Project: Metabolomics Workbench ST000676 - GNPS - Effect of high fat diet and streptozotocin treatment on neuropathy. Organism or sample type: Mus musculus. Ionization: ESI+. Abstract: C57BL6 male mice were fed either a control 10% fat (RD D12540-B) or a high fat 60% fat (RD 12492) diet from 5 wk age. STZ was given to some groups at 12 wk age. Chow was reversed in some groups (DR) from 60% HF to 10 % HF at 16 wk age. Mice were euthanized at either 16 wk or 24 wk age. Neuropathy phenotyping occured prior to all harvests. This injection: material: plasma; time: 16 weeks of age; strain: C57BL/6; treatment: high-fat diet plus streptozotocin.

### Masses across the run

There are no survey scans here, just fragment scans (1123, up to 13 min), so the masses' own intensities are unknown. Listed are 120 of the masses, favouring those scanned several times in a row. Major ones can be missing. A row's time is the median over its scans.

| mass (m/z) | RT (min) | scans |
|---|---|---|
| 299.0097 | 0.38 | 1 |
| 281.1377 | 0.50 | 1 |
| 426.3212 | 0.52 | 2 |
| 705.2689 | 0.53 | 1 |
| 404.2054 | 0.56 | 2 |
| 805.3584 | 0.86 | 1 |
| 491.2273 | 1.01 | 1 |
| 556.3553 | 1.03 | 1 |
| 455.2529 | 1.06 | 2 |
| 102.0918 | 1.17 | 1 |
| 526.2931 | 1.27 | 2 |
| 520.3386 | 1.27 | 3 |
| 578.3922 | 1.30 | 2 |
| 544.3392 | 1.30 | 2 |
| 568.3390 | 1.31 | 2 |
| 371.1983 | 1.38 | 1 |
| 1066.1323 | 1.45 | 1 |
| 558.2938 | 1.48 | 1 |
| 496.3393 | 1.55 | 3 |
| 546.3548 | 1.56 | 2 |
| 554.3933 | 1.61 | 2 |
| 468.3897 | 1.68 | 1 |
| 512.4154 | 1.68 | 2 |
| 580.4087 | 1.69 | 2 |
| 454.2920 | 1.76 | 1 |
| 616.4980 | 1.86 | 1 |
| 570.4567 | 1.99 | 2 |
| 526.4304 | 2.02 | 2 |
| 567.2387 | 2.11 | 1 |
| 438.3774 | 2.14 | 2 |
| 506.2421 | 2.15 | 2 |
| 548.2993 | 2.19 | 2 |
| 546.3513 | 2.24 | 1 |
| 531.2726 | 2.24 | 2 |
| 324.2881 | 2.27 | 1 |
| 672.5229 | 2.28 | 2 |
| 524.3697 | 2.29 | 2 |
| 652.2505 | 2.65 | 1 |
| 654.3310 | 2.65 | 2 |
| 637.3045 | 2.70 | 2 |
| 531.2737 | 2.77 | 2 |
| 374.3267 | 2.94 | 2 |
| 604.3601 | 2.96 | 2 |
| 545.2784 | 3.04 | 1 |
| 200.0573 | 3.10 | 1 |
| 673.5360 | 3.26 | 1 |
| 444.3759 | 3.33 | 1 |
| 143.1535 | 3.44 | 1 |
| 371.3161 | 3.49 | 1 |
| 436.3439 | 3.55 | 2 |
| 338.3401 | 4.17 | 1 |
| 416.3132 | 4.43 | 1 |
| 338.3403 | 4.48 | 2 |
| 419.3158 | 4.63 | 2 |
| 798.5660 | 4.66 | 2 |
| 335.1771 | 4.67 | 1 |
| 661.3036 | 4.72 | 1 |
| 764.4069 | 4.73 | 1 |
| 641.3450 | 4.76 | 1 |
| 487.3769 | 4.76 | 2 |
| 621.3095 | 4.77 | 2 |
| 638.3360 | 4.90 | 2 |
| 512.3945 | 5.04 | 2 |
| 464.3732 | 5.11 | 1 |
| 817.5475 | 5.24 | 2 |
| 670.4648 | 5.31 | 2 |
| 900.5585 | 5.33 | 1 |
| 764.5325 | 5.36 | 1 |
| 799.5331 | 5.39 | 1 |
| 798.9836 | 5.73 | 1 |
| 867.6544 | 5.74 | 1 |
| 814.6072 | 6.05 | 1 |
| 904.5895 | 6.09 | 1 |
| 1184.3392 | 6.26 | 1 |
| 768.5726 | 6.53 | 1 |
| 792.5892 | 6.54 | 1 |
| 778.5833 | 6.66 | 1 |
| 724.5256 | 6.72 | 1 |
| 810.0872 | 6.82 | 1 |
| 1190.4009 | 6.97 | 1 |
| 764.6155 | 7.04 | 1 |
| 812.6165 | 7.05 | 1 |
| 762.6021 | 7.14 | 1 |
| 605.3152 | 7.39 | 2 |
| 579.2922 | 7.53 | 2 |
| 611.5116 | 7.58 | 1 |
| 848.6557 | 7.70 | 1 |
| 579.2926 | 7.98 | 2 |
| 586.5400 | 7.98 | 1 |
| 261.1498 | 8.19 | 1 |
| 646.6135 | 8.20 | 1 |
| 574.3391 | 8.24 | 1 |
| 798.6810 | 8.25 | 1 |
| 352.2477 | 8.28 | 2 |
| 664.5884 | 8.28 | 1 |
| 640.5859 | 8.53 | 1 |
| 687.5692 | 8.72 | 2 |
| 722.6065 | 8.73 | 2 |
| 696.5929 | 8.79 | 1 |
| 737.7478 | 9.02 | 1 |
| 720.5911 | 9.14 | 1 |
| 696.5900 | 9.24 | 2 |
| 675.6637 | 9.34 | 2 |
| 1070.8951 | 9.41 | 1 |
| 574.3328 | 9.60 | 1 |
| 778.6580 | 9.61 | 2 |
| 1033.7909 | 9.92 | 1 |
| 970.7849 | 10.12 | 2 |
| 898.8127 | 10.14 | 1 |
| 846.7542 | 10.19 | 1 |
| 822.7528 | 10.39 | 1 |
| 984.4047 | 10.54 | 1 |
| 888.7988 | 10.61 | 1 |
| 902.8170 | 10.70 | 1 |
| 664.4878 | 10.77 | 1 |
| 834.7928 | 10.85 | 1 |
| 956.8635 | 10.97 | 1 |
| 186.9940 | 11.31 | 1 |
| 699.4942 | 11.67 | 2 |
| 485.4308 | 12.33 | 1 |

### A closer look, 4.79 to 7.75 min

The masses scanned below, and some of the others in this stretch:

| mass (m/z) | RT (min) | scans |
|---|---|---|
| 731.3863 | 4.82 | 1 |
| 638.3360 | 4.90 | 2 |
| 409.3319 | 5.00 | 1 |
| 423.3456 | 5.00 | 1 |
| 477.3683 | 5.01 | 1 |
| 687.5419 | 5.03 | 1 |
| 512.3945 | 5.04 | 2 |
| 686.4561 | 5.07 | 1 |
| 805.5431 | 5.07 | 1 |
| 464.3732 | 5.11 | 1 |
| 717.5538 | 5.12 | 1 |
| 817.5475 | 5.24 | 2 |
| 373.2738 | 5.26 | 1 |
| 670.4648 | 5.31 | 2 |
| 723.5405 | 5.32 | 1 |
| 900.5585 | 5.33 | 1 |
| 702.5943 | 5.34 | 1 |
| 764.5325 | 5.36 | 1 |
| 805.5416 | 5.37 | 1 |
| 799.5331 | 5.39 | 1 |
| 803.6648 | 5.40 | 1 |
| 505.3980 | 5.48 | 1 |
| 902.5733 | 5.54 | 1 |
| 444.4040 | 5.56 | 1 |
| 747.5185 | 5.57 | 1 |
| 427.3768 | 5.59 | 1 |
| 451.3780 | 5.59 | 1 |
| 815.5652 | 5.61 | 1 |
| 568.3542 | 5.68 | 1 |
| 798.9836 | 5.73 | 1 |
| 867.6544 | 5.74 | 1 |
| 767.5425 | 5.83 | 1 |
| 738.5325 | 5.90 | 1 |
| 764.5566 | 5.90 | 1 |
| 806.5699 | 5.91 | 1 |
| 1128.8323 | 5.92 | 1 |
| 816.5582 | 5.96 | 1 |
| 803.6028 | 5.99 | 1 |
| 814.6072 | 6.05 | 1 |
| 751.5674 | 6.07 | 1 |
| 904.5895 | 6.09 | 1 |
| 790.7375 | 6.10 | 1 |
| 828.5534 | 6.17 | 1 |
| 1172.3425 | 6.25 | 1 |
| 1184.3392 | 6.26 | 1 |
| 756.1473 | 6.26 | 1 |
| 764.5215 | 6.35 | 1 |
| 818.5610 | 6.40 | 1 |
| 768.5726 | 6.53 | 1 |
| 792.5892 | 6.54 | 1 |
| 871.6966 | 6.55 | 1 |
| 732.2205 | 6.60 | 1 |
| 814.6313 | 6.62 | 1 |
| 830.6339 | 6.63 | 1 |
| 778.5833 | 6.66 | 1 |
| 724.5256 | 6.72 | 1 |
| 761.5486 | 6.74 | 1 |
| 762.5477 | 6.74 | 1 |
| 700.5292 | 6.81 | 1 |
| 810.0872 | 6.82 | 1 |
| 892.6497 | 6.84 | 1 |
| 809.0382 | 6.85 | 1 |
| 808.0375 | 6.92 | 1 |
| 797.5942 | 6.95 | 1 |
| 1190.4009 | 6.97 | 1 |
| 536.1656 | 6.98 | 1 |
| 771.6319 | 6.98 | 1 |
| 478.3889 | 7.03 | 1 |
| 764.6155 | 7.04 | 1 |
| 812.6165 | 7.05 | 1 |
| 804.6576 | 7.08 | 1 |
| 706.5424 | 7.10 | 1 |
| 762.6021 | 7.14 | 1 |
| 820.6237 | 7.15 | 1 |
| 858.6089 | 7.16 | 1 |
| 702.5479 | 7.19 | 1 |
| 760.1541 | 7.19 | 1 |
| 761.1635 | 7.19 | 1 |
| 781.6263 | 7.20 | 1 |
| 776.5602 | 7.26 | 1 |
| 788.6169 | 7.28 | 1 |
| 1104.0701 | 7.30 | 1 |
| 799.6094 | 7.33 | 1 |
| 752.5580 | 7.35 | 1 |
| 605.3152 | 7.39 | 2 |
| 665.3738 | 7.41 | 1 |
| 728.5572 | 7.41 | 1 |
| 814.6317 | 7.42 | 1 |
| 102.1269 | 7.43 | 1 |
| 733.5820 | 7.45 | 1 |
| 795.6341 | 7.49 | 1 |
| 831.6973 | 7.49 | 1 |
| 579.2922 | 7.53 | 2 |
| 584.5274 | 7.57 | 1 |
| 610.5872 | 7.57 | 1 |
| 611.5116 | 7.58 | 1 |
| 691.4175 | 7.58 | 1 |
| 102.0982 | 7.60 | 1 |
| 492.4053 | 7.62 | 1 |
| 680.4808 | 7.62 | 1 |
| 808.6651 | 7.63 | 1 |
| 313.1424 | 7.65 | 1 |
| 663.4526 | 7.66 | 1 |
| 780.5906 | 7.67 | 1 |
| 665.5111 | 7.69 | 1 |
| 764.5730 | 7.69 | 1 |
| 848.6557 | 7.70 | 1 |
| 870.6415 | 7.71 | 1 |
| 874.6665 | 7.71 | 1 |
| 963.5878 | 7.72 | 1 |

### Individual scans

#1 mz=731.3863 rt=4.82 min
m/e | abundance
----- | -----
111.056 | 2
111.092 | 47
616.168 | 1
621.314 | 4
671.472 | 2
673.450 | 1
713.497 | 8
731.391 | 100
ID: Tentative composition C41H52N6NaO5+. This scan alone may not settle the call. Estimated probability 0.75.
Assigned peaks: 731.391 = precursor | 111.092 = C6H11N2+ | 111.056 = C5H7N2O+
Possible structures for C41H52N6O5 [M+Na]+ (probability): Palinavir, CC(C)C(NC(=O)c1ccc2ccccc2n1)C(=O)NC(Cc1ccccc1)C(O)CN1CCC(OCc2ccncc2)CC1C(=O)NC(C)(C)C (0.17) | other (0.83)

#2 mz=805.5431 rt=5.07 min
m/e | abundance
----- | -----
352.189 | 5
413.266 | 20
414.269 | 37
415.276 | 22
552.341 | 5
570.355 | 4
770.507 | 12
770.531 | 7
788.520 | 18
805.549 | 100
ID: Losses from the precursor: NH3 to 788.520, H2O + NH3 to 770.507.

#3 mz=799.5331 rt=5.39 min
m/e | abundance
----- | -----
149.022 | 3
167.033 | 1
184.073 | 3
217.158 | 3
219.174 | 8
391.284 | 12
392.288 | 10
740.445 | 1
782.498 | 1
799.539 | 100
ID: Tentative composition C48H71N4O6+. Another ion of the same compound would help confirm this. Estimated probability 0.53.
Assigned peaks: 799.539 = precursor | 392.288 = C22H38N3O3+ | 219.174 = C15H23O+ | 217.158 = C15H21O+ | 167.033 = C8H7O4+

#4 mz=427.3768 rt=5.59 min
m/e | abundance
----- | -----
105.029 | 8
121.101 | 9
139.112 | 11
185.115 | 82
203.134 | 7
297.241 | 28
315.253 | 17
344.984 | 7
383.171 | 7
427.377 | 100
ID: C26H51O4+; most likely C26H50O4 as [M+H]+. No structure assigned. Estimated probability 0.96.
Assigned peaks: 427.377 = precursor | 315.253 = C18H35O4+ (loss of C8H16) | 297.241 = C18H33O3+ (loss of C8H18O) | 185.115 = C10H17O3+ | 139.112 = C9H15O+ | 121.101 = C9H13+

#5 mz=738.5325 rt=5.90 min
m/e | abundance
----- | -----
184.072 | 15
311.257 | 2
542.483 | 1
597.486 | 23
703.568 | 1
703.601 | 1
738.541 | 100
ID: Tentative formulas, best first: C38H77NO10P+ 0.11.

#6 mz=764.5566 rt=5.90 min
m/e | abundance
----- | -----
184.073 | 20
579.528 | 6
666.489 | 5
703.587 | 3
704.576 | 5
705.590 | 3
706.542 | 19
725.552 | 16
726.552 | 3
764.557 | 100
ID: Level 3: PC O-36:6 | C44H78NO7P | [M+H]+. Sum composition; the individual chains are not resolved.
Assigned peaks: 764.557 = precursor | 725.552 = C42H78O7P+ (loss of C2HN) | 666.489 = C38H69NO6P+ (loss of C6H10O) | 184.073 = C5H15NO4P+

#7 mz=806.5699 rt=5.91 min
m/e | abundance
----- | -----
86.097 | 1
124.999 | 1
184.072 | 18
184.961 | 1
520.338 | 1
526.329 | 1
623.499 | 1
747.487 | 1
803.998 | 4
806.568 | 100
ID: [M+H]+ of PC 38:6, C46H80NO8P. Estimated probability 0.93.
Assigned peaks: 806.568 = precursor | 520.338 = C26H51NO7P+ | 184.072 = C5H15NO4P+ | 124.999 = C2H6O4P+

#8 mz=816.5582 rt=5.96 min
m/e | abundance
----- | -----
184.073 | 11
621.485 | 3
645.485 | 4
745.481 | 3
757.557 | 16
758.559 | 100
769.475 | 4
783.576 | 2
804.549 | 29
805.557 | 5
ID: Tentative composition C45H80NNaO8P+.

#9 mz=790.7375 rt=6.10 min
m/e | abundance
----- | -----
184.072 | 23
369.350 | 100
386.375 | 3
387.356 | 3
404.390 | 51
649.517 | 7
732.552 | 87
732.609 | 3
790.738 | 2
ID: Tentative composition C54H96NO2+. Estimated probability 0.58.
Assigned peaks: 790.738 = precursor | 404.390 = C27H50NO+ | 369.350 = C27H45+

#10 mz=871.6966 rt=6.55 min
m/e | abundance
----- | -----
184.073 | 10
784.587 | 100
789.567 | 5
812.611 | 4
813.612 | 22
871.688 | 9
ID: Tentative composition C49H96N2O8P+. This scan alone may not settle the call. Estimated probability 0.52.
Assigned peaks: 871.688 = precursor | 813.612 = C45H86N2O8P+ (loss of C4H10) | 812.611 = C46H87NO8P+ (loss of C3H9N) | 784.587 = C44H83NO8P+ (loss of C5H13N) | 184.073 = C5H15NO4P+

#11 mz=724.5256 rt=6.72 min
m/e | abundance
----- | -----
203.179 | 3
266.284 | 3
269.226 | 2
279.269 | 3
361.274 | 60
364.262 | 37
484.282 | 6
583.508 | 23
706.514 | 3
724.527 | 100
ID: Tentatively the lipid PE O-36:5 (C41H74NO7P, [M+H]+). Estimated probability 0.59.
Assigned peaks: 724.527 = precursor | 706.514 = C41H73NO6P+ (loss of H2O) | 583.508 = C39H67O3+ (loss of C2H8NO4P) | 484.282 = C25H43NO6P+ | 361.274 = C23H37O3+ | 279.269 = C19H35O+ | 266.284 = C18H36N+ | 203.179 = C15H23+

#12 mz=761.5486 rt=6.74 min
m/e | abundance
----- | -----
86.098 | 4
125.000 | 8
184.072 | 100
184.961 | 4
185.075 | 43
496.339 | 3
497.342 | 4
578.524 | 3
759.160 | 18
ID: Tentative composition C41H79NO9P+.

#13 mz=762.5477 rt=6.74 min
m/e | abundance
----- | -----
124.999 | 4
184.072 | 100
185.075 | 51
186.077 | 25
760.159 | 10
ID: Tentative composition C44H77NO7P+. Estimated probability 0.78. Likely class: Glycerophospholipids.
Assigned peaks: 184.072 = C5H15NO4P+ | 124.999 = C2H6O4P+

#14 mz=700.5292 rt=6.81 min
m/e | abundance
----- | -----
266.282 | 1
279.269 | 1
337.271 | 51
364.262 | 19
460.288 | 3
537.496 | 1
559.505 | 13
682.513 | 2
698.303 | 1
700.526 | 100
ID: Tentatively the lipid PE O-34:3 (C39H74NO7P, [M+H]+). Estimated probability 0.58.
Assigned peaks: 700.526 = precursor | 682.513 = C39H73NO6P+ (loss of H2O) | 559.505 = C37H67O3+ (loss of C2H8NO4P) | 337.271 = C21H37O3+

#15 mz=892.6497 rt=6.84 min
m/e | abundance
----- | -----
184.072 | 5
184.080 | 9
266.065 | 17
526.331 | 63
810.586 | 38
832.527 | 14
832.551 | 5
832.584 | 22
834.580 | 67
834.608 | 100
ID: Tentative composition C48H94NO11S+. This scan alone may not settle the call. Estimated probability 0.66.
Assigned peaks: 834.608 = C45H88NO10S+ (loss of C3H6O) | 834.580 = C44H84NO11S+ (loss of C4H10) | 810.586 = C46H84NO8S+ | 266.065 = C12H12NO6+

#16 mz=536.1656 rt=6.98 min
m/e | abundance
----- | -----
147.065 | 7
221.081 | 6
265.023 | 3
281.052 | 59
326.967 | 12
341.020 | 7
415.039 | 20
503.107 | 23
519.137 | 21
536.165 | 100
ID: Reads as siloxane background ion. Estimated probability 0.95.

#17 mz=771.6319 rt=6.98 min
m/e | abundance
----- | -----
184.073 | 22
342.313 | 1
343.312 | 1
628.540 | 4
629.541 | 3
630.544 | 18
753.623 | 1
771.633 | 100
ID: Tentatively the lipid SM 39:2;O2 (C44H87N2O6P, [M+H]+). Estimated probability 0.56.
Assigned peaks: 771.633 = precursor | 628.540 = C37H75NO4P+ (loss of C7H13NO2) | 184.073 = C5H15NO4P+

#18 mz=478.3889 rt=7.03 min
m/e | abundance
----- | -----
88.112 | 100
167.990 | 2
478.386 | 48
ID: Tentative composition C29H52NO4+. Estimated probability 0.57.
Assigned peaks: 478.386 = precursor | 88.112 = C5H14N+

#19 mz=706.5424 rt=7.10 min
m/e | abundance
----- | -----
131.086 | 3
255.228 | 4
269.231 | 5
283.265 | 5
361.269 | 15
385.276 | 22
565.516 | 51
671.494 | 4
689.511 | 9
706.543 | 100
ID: Tentative composition C38H77NO8P+. This scan alone may not settle the call. Estimated probability 0.55.
Assigned peaks: 706.543 = precursor | 689.511 = C38H74O8P+ (loss of NH3) | 565.516 = C36H69O4+ (loss of C2H8NO4P) | 283.265 = C18H35O2+ | 131.086 = C10H11+

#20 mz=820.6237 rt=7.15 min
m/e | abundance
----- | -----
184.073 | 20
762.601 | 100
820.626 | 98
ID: Tentative composition C48H87NO7P+. This scan alone may not settle the call.

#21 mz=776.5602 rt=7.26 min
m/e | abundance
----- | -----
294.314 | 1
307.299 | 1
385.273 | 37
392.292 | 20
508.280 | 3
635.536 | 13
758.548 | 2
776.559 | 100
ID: Tentatively the lipid PE O-40:7 (C45H78NO7P, [M+H]+). Estimated probability 0.51.
Assigned peaks: 776.559 = precursor | 758.548 = C45H77NO6P+ (loss of H2O) | 508.280 = C27H43NO6P+

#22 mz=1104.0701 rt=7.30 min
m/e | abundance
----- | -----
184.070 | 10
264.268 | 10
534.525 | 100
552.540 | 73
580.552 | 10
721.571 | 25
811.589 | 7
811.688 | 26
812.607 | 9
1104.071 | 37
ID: Tentative composition C70H139N2O6+. This scan alone may not settle the call.

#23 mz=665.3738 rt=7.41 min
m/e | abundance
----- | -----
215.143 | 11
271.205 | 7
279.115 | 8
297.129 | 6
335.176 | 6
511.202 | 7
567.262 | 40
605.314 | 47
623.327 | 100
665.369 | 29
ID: Losses from the precursor: C3H6 to 623.327. Tentative formulas, best first: C36H59O7P2+ 0.23.

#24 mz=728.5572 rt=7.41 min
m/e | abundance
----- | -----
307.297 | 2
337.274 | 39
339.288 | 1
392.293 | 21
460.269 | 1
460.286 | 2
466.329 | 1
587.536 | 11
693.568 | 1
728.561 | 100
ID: Tentatively the lipid PE O-36:3 (C41H78NO7P, [M+H]+). Estimated probability 0.52.
Assigned peaks: 728.561 = precursor | 587.536 = C39H71O3+ (loss of C2H8NO4P) | 337.274 = C21H37O3+ | 307.297 = C21H39O+

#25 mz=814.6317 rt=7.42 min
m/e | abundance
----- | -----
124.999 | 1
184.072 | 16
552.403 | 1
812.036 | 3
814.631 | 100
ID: C46H89NO8P+; most likely C46H88NO8P as [M+H]+. No structure assigned. Estimated probability 1.00. Likely class: Glycerophospholipids.
Assigned peaks: 814.631 = precursor | 552.403 = C28H59NO7P+ | 184.072 = C5H15NO4P+ | 124.999 = C2H6O4P+

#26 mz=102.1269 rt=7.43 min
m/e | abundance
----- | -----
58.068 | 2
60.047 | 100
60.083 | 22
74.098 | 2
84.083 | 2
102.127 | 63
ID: Tentative composition C6H16N+.

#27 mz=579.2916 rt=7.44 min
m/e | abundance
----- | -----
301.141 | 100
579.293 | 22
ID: Tentative composition C32H44NaO8+. This scan alone may not settle the call. Estimated probability 0.70.

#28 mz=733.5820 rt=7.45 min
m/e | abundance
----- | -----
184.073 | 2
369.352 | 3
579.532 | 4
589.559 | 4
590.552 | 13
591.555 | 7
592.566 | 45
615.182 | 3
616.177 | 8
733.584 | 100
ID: Losses from the precursor: C2H8NO4P to 592.566. Tentative formulas, best first: C40H82N2O7P+ 0.31.

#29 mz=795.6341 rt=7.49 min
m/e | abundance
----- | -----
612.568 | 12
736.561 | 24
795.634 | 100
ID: C44H89N2NaO6P+; most likely C44H89N2O6P as [M+Na]+. No structure assigned. Estimated probability 0.95. Likely class: Sphingolipids.
Assigned peaks: 795.634 = precursor | 736.561 = C41H80NNaO6P+ (loss of C3H9N)

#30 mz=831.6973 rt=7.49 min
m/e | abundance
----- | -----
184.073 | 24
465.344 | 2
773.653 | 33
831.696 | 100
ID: Tentatively the lipid SM 42:1;O3 (C47H95N2O7P, [M+H]+). This scan alone may not settle the call. Estimated probability 0.67.
Assigned peaks: 831.696 = precursor | 773.653 = C44H90N2O6P+ (loss of C3H6O) | 465.344 = C23H50N2O5P+ | 184.073 = C5H15NO4P+

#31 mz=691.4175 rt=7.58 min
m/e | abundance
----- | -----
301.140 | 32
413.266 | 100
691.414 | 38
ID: Tentative composition C40H60NaO8+. This scan alone may not settle the call. Estimated probability 0.82.
Assigned peaks: 691.414 = precursor | 301.140 = C16H22NaO4+

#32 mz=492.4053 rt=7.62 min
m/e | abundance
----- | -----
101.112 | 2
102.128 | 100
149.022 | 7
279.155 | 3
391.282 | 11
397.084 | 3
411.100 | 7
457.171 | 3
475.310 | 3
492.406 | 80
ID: Tentative composition C30H54NO4+. This scan alone may not settle the call. Estimated probability 0.79.
Assigned peaks: 492.406 = precursor | 391.282 = C24H39O4+ (loss of C6H15N) | 149.022 = C8H5O3+

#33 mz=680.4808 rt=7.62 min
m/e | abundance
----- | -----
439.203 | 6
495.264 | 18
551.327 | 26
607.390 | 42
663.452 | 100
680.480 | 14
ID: Tentatively Tris(2,4-di-tert-butylphenyl)phosphate, CC(C)(C)c1ccc(OP(=O)(Oc2ccc(C(C)(C)C)cc2C(C)(C)C)Oc2ccc(C(C)(C)C)cc2C(C)(C)C)c(C(C)(C)C)c1 (C42H63O4P, [M+NH4]+). Estimated probability 0.61. Likely class: Organic phosphoric acids and derivatives.
Assigned peaks: 680.480 = precursor | 663.452 = C42H64O4P+ (loss of NH3) | 607.390 = C38H56O4P+ (loss of C4H11N) | 551.327 = C34H48O4P+ (loss of C8H19N) | 495.264 = C30H40O4P+ (loss of C12H27N) | 439.203 = C26H32O4P+
Possible structures for C42H63O4P [M+NH4]+ (probability): Tris(2,4-di-tert-butylphenyl)phosphate, CC(C)(C)c1ccc(OP(=O)(Oc2ccc(C(C)(C)C)cc2C(C)(C)C)Oc2ccc(C(C)(C)C)cc2C(C)(C)C)c(C(C)(C)C)c1 (0.61) | tris(3,5-ditert-butylphenyl) phosphate, CC(C)(C)c1cc(OP(=O)(Oc2cc(C(C)(C)C)cc(C(C)(C)C)c2)Oc2cc(C(C)(C)C)cc(C(C)(C)C)c2)cc(C(C)(C)C)c1 (0.04) | other (0.35)

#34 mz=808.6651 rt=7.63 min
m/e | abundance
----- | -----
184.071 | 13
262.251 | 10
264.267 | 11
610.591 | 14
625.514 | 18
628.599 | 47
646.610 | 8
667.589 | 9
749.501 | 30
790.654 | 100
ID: C48H90NO8+; most likely C48H89NO8 as [M+H]+. No structure assigned. Estimated probability 0.98.
Assigned peaks: 790.654 = C48H88NO7+ (loss of H2O) | 667.589 = C41H79O6+ (loss of C7H11NO2) | 646.610 = C42H80NO3+ (loss of C6H10O5) | 628.599 = C42H78NO2+ (loss of C6H12O6) | 610.591 = C42H76NO+ (loss of C6H14O7) | 264.267 = C18H34N+ | 262.251 = C18H32N+

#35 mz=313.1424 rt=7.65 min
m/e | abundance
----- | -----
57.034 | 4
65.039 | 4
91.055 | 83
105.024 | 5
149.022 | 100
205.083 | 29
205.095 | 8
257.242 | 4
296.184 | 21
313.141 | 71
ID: Composition C19H21O4+; not identified further. This scan alone may not settle the call.

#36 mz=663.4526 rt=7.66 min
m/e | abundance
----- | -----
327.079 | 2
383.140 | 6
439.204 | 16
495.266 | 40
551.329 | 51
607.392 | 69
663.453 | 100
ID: Comes out with scan 33, and together they fit one molecule, C42H63O4P, as [M+NH4]+ there and [M+H]+ here. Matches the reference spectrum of Tris(2,4-di-tert-butylphenyl)phosphate. Formula C42H63O4P, ion [M+H]+, structure CC(C)(C)c1ccc(OP(=O)(Oc2ccc(C(C)(C)C)cc2C(C)(C)C)Oc2ccc(C(C)(C)C)cc2C(C)(C)C)c(C(C)(C)C)c1. Belongs to Organic acids and derivatives / Organic phosphoric acids and derivatives.
Assigned peaks: 663.453 = precursor | 607.392 = C38H56O4P+ (loss of C4H8) | 551.329 = C34H48O4P+ (loss of C8H16) | 495.266 = C30H40O4P+ (loss of C12H24) | 439.204 = C26H32O4P+ | 383.140 = C22H24O4P+

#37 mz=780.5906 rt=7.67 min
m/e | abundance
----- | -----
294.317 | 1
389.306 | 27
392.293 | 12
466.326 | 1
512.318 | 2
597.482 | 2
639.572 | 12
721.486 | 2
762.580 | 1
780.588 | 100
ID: Tentatively the lipid PE O-40:5 (C45H82NO7P, [M+H]+). Estimated probability 0.52.
Assigned peaks: 780.588 = precursor | 762.580 = C45H81NO6P+ (loss of H2O) | 639.572 = C43H75O3+ (loss of C2H8NO4P) | 389.306 = C25H41O3+

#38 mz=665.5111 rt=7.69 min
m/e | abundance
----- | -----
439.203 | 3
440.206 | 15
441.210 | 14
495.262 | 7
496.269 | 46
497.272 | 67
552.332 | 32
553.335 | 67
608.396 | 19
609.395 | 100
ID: Composition C41H70NaO5+; not identified further. Another ion of the same compound would help confirm this.

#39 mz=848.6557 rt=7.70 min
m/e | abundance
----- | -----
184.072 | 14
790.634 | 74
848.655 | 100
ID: Tentative composition C50H91NO7P+. This scan alone may not settle the call.

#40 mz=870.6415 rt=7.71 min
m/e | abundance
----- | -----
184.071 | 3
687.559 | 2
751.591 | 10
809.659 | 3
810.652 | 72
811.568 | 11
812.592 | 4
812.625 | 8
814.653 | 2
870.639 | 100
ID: C50H90NNaO7P+; most likely C50H90NO7P as [M+Na]+. No structure assigned. Estimated probability 0.86. Likely class: Glycerophospholipids.

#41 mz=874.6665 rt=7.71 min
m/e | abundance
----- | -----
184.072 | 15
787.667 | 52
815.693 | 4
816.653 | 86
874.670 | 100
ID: Tentative composition C52H93NO7P+.

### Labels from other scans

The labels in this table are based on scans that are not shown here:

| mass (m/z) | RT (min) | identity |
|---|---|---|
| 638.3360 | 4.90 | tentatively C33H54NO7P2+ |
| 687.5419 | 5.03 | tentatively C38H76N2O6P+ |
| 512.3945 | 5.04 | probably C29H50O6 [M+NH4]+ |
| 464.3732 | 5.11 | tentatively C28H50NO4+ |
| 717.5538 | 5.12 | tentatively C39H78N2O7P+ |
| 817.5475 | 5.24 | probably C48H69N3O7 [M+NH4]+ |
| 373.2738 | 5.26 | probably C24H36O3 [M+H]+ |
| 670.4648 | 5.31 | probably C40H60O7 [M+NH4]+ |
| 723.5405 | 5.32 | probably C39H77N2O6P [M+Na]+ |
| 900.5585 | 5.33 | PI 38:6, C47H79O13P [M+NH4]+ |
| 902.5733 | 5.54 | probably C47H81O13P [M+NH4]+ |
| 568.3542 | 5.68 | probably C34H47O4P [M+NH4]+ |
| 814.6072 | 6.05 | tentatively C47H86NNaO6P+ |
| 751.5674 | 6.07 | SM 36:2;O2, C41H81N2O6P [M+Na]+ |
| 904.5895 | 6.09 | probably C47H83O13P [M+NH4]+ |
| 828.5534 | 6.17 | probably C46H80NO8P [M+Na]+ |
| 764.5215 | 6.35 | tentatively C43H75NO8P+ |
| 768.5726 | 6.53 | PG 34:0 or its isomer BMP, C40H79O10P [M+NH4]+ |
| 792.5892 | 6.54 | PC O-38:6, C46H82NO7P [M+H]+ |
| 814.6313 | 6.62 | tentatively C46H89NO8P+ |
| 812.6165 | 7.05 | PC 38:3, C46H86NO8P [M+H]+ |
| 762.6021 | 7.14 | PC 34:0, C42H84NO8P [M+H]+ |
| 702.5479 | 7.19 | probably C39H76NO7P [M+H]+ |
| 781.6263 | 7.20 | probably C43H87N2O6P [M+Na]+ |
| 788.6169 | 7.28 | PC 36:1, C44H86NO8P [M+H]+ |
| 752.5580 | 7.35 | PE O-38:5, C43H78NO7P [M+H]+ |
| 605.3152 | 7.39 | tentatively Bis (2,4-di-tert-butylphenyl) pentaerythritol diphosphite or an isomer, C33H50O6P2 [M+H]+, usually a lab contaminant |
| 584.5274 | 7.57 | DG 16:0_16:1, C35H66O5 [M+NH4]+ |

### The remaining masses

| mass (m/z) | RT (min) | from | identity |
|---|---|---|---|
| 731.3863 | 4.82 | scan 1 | tentatively C41H52N6NaO5+ |
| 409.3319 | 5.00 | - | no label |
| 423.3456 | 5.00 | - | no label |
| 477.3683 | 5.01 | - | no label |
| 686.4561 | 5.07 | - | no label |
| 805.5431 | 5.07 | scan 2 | no label |
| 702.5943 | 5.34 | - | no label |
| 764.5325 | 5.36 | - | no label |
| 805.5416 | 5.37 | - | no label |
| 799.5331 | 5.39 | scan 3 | tentatively C48H71N4O6+ |
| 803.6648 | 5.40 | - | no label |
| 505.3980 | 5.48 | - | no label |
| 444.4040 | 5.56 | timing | probably [M+NH4]+ of the molecule that gives 427.3768 (C26H50O4) |
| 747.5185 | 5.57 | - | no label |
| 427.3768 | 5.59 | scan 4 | probably C26H50O4 [M+H]+ |
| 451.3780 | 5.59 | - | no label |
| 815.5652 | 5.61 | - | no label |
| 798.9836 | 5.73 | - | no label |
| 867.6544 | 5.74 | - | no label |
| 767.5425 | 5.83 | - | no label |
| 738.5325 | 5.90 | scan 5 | no label |
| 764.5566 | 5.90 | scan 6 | PC O-36:6, C44H78NO7P [M+H]+ |
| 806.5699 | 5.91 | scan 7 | PC 38:6, C46H80NO8P [M+H]+ |
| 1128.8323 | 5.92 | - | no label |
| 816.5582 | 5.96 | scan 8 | tentatively C45H80NNaO8P+ |
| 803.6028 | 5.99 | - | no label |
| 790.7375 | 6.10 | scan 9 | tentatively C54H96NO2+ |
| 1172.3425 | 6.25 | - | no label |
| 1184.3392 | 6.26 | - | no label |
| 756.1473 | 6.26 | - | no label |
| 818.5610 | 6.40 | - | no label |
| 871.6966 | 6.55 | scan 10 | tentatively C49H96N2O8P+ |
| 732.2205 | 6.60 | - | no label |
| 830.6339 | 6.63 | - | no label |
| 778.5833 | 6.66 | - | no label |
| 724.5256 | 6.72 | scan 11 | tentatively PE O-36:5, C41H74NO7P [M+H]+ |
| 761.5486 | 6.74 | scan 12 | perhaps an isotope peak of C41H79NO9P+ |
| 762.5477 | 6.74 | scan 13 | tentatively C44H77NO7P+ |
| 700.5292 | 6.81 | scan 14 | tentatively PE O-34:3, C39H74NO7P [M+H]+ |
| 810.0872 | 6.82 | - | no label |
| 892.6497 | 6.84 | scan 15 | tentatively C48H94NO11S+ |
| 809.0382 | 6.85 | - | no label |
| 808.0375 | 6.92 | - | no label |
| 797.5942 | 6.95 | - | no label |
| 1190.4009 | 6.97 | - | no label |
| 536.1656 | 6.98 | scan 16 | probably a siloxane background ion |
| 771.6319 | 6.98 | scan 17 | tentatively SM 39:2;O2, C44H87N2O6P [M+H]+ |
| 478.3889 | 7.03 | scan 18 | tentatively C29H52NO4+ |
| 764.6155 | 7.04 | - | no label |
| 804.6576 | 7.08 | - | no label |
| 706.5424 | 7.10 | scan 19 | tentatively C38H77NO8P+ |
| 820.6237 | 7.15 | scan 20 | tentatively C48H87NO7P+ |
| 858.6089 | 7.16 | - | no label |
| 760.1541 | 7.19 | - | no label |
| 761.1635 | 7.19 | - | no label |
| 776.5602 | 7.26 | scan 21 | tentatively PE O-40:7, C45H78NO7P [M+H]+ |
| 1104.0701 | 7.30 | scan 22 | tentatively C70H139N2O6+ |
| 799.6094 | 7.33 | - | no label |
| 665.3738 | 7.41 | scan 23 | no label |
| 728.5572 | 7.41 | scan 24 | tentatively PE O-36:3, C41H78NO7P [M+H]+ |
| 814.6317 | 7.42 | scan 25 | probably C46H88NO8P [M+H]+ |
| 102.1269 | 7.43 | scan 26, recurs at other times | tentatively C6H16N+ (perhaps background, or a peak's tail) |
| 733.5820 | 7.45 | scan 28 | no label |
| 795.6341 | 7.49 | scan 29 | probably C44H89N2O6P [M+Na]+ |
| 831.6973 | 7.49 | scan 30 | tentatively SM 42:1;O3, C47H95N2O7P [M+H]+ |
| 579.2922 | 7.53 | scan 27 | tentatively C32H44NaO8+ |
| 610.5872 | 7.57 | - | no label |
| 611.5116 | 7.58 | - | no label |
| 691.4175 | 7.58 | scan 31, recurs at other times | tentatively C40H60NaO8+ (perhaps background, or a peak's tail) |
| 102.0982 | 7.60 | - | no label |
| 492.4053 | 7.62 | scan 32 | tentatively C30H54NO4+ |
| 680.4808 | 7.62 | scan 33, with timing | probably [M+NH4]+ of the molecule that gives 663.4526 (putatively Tris(2,4-di-tert-butylphenyl)phosphate), usually a lab contaminant |
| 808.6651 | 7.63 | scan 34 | probably C48H89NO8 [M+H]+ |
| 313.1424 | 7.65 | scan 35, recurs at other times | probably C19H21O4+ (perhaps background, or a peak's tail) |
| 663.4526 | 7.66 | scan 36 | putatively Tris(2,4-di-tert-butylphenyl)phosphate, C42H63O4P [M+H]+, usually a lab contaminant |
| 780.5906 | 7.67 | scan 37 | tentatively PE O-40:5, C45H82NO7P [M+H]+ |
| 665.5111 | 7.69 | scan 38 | probably C41H70NaO5+ |
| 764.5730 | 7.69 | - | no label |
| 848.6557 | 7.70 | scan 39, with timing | probably [M+H]+ of the molecule that gives 870.6415 (C50H90NO7P) |
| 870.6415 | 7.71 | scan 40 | probably C50H90NO7P [M+Na]+ |
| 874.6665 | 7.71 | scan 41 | tentatively C52H93NO7P+ |
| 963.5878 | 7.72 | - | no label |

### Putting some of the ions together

- At 5.59 min, 2 masses probably come from one molecule, C26H50O4: 427.3768 [M+H]+ and 444.4040 [M+NH4]+.
- At 7.66 min, 2 masses probably come from one molecule, putatively Tris(2,4-di-tert-butylphenyl)phosphate (C42H63O4P), usually a lab contaminant: 663.4526 [M+H]+ and 680.4808 [M+NH4]+.
- At 7.71 min, 2 masses probably come from one molecule, C50H90NO7P: 870.6415 [M+Na]+ and 848.6557 [M+H]+.